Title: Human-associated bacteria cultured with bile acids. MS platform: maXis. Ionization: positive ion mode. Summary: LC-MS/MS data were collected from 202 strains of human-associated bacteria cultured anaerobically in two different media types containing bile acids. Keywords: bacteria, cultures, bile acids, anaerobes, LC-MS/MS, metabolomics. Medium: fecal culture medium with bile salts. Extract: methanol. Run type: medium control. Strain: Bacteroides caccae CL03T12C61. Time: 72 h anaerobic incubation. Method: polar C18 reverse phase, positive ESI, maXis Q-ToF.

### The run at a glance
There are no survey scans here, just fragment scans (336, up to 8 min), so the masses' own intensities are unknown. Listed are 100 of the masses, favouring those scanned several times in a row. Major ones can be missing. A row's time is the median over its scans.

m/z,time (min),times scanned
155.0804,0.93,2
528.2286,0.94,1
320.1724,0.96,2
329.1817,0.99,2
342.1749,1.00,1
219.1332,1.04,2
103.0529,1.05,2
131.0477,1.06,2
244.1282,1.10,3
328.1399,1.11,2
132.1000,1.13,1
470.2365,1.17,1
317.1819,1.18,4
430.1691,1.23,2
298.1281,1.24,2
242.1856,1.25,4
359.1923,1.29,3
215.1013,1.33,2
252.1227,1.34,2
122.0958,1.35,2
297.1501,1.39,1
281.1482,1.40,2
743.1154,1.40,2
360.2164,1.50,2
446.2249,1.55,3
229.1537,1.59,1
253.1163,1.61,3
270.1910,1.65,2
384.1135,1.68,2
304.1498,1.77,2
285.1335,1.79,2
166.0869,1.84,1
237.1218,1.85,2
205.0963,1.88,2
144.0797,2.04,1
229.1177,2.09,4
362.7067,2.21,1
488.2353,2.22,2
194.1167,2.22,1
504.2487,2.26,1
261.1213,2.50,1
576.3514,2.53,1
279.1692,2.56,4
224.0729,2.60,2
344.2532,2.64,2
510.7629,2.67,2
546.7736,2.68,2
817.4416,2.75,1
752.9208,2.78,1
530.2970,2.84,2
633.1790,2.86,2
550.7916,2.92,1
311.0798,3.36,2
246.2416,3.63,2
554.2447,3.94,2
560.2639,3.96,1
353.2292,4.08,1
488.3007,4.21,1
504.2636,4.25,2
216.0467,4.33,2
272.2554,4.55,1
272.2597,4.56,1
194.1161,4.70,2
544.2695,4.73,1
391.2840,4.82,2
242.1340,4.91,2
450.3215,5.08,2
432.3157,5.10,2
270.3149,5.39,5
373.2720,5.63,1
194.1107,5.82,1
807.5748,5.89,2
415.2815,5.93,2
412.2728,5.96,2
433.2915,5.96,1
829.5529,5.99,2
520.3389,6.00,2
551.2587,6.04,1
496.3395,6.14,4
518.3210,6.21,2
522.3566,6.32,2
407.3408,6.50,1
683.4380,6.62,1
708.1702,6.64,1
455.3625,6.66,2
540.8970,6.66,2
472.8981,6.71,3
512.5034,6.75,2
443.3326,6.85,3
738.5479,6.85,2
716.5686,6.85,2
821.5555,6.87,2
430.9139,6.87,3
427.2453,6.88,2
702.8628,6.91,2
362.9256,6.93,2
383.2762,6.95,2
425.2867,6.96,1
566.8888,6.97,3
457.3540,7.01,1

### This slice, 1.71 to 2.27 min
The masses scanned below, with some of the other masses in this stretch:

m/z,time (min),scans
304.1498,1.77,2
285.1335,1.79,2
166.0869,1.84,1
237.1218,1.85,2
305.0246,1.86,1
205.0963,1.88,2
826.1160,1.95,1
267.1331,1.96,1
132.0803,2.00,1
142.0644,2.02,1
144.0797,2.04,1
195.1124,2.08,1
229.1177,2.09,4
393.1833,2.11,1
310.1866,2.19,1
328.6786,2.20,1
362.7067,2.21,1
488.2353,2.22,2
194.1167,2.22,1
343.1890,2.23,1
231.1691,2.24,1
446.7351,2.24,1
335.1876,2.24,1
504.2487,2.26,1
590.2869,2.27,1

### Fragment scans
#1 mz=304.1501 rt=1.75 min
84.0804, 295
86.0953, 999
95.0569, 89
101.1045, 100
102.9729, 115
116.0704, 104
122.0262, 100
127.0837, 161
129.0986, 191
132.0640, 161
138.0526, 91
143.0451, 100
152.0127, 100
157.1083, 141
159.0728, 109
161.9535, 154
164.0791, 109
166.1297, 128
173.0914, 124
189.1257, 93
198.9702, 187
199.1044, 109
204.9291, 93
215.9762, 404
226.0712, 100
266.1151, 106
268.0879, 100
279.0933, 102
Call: Composition C12H22N3O6+; not identified further. This scan alone may not settle the call.

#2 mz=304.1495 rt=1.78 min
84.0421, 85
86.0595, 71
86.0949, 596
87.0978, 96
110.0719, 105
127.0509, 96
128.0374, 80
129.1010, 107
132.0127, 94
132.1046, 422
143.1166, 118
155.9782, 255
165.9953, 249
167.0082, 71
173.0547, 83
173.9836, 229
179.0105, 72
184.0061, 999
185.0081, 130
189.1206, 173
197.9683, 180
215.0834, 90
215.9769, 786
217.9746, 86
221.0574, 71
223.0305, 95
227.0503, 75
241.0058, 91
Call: Composition C12H22N3O6+; not identified further. This scan alone may not settle the call. Some main peaks are unassigned, so the spectrum may be mixed.

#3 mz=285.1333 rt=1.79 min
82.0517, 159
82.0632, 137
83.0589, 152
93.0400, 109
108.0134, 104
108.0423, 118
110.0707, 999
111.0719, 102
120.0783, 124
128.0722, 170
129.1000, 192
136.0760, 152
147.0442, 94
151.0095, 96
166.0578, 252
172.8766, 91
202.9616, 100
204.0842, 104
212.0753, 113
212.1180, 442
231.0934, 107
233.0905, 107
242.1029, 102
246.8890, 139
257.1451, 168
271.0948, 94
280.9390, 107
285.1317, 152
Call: Ion formula probably C15H17N4O2+. This scan alone may not settle the call.

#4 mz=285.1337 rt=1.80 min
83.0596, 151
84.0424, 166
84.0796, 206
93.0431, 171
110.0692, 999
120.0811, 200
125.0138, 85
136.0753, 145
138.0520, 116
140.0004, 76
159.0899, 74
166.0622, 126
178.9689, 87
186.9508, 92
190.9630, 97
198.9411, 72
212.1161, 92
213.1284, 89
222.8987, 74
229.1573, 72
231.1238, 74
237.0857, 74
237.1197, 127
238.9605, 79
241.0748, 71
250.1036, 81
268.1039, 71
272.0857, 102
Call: Ion formula probably C15H17N4O2+. This scan alone may not settle the call. Some main peaks are unassigned, so the spectrum may be mixed.

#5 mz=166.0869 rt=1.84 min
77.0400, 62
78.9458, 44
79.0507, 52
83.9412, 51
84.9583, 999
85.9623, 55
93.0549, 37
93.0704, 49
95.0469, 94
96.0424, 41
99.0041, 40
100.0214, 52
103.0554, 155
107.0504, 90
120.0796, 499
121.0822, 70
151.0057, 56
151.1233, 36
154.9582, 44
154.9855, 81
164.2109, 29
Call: Ion formula probably C9H12NO2+. This scan alone may not settle the call. Some main peaks are unassigned, so the spectrum may be mixed.

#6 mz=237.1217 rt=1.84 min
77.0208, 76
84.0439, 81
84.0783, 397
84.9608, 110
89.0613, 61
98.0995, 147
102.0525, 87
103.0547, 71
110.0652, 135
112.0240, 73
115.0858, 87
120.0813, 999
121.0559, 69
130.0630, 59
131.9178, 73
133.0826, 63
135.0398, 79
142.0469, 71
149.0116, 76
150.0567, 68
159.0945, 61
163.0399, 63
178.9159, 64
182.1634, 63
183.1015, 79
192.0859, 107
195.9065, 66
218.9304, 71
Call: Ion formula probably C10H18N2NaO3+. Another ion of the same compound would help confirm this.
Fragment ions: 84.0439 = C4H6NO+ | 103.0547 = C8H7+ | 115.0858 = C5H11N2O+ | 120.0813 = C8H10N+ | 130.0630 = C7H9NNa+ | 142.0469 = C4H9NNaO3+ | 183.1015 = C10H15O3+

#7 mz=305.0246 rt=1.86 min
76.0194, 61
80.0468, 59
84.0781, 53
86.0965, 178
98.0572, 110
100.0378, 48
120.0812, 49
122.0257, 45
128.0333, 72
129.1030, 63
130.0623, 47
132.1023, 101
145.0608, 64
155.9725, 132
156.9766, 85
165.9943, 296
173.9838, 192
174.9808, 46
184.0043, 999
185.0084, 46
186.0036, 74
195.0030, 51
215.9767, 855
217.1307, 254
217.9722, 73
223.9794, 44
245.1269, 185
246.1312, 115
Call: Fragments with one fitting formula: 86.0965 C5H12N+.

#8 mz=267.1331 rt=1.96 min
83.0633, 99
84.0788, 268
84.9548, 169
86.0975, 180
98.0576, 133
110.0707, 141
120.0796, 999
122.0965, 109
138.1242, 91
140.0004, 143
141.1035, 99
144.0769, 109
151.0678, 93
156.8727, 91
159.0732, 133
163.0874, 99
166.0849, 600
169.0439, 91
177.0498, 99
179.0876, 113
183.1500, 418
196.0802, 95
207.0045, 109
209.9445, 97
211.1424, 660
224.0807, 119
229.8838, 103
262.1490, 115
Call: Ion formula probably C13H19N2O4+. This scan alone may not settle the call.

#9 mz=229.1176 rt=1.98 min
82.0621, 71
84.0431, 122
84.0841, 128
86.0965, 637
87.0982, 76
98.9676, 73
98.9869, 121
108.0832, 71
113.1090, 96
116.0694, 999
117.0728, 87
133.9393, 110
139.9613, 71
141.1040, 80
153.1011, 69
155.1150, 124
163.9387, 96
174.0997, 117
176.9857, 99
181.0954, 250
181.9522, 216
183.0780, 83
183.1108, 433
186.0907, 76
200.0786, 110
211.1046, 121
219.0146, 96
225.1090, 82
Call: Composition C10H17N2O4+; not identified further. This scan alone may not settle the call.

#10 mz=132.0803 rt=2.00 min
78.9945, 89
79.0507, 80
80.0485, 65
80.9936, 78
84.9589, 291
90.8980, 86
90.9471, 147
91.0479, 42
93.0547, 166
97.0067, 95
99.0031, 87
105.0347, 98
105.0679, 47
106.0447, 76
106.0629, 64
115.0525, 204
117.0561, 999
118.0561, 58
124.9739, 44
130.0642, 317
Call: Composition C9H10N+; not identified further. This scan alone may not settle the call.

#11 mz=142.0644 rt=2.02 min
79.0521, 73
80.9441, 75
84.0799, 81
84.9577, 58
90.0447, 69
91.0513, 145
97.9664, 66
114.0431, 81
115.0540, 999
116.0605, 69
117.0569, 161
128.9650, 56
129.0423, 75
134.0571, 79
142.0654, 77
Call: Composition C10H8N+; not identified further. This scan alone may not settle the call.
Fragment ions: 115.0540 = C9H7+ | 142.0654 = C10H8N+ precursor

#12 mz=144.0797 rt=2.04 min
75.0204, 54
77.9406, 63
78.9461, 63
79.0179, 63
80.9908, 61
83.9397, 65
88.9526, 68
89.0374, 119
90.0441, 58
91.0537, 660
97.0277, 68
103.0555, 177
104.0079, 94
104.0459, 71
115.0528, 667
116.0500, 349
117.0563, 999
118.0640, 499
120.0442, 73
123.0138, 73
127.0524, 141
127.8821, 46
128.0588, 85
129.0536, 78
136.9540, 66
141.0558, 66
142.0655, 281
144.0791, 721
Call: Neutral losses: NH3 to 127.0524. Fragments with one fitting formula: 142.0655 C10H8N+, 116.0500 C8H6N+, 91.0537 C7H7+.

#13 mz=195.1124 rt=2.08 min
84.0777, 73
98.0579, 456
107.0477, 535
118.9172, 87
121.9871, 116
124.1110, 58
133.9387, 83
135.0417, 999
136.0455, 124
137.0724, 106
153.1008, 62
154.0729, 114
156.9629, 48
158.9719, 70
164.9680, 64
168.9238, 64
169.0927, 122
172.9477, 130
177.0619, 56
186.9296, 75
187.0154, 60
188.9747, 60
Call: Composition C10H15N2O2+; not identified further. This scan alone may not settle the call. Some main peaks are unassigned, so the spectrum may be mixed.

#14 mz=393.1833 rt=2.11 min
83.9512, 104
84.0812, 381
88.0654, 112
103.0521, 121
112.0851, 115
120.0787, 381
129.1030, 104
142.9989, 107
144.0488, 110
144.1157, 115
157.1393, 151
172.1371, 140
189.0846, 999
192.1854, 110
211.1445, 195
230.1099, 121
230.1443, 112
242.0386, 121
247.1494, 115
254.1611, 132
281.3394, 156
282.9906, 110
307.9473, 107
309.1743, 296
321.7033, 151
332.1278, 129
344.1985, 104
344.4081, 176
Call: Fragments with one fitting formula: 129.1030 C6H13N2O+, 84.0812 C5H10N+.

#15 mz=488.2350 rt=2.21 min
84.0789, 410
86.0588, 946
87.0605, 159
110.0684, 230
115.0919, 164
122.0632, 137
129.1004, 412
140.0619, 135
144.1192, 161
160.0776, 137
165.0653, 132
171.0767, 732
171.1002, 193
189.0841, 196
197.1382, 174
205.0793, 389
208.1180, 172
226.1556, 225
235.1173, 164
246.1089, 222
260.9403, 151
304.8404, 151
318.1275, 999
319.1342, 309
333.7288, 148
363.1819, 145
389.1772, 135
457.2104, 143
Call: Ion formula probably C20H34N5O9+.

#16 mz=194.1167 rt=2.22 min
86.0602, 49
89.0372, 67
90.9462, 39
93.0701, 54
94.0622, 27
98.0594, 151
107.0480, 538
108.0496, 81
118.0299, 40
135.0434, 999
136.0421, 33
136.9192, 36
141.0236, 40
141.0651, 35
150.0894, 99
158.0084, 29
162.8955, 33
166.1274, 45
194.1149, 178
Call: Ion C11H16NO2+, likely [M+H]+ of C11H15NO2; structure open. This scan alone may not settle the call.
Fragment ions: 86.0602 = C4H8NO+ | 93.0701 = C7H9+ | 98.0594 = C5H8NO+ | 135.0434 = C8H7O2+

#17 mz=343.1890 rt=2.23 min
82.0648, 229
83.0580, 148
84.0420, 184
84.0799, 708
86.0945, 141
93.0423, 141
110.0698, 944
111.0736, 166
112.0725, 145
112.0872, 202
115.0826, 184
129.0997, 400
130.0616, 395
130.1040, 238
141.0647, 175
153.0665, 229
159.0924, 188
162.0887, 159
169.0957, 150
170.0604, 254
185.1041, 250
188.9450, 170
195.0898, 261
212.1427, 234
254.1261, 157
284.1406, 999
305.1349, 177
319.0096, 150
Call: Fragments with one fitting formula: 84.0799 C5H10N+, 82.0648 C5H8N+.

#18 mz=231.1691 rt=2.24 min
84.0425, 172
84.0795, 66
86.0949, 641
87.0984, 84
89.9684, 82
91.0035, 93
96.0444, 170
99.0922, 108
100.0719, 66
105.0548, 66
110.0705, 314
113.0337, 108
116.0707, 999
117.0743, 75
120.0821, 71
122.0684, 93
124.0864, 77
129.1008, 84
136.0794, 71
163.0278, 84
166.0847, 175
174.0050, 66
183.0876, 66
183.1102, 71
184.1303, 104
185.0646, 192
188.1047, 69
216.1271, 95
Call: Composition C11H23N2O3+; not identified further. This scan alone may not settle the call. Some main peaks are unassigned, so the spectrum may be mixed.

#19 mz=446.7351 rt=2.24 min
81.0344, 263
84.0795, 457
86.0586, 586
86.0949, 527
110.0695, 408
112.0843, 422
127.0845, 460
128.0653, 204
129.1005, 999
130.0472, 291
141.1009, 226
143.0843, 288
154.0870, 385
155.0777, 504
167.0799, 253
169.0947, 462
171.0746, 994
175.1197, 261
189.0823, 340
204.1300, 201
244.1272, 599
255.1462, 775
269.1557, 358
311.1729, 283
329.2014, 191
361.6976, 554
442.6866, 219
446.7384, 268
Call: Fragments with one fitting formula: 154.0870 C8H12NO2+, 81.0344 C5H5O+.

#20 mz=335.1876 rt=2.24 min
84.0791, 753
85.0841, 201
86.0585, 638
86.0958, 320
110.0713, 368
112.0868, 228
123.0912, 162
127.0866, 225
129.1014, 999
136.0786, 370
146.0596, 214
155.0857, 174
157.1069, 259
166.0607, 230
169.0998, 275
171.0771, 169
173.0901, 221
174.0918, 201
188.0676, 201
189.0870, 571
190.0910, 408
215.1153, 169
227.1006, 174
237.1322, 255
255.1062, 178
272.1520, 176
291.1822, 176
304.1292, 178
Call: Fragments with one fitting formula: 155.0857 C12H11+, 123.0912 C7H11N2+, 86.0958 C5H12N+.

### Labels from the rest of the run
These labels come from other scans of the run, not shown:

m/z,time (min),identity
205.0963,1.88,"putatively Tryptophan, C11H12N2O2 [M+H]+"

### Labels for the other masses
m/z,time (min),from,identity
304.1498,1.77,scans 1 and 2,probably C12H22N3O6+
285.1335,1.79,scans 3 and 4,tentatively C15H17N4O2+
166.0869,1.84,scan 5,tentatively C9H12NO2+ (the spectrum may be mixed)
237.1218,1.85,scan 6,tentatively C10H18N2NaO3+
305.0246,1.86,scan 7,unknown
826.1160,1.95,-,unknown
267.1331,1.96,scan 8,tentatively C13H19N2O4+
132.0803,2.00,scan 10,probably C9H10N+
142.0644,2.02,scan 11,probably C10H8N+
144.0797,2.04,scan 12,unknown
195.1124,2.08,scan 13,probably C10H15N2O2+ (the spectrum may be mixed)
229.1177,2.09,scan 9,probably C10H17N2O4+
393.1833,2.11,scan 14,unknown
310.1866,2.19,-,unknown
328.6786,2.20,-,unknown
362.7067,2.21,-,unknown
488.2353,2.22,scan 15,tentatively C20H34N5O9+
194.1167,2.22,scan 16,probably C11H15NO2 [M+H]+
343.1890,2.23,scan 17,unknown
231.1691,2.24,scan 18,probably C11H23N2O3+ (the spectrum may be mixed)
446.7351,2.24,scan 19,unknown
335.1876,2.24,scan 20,unknown
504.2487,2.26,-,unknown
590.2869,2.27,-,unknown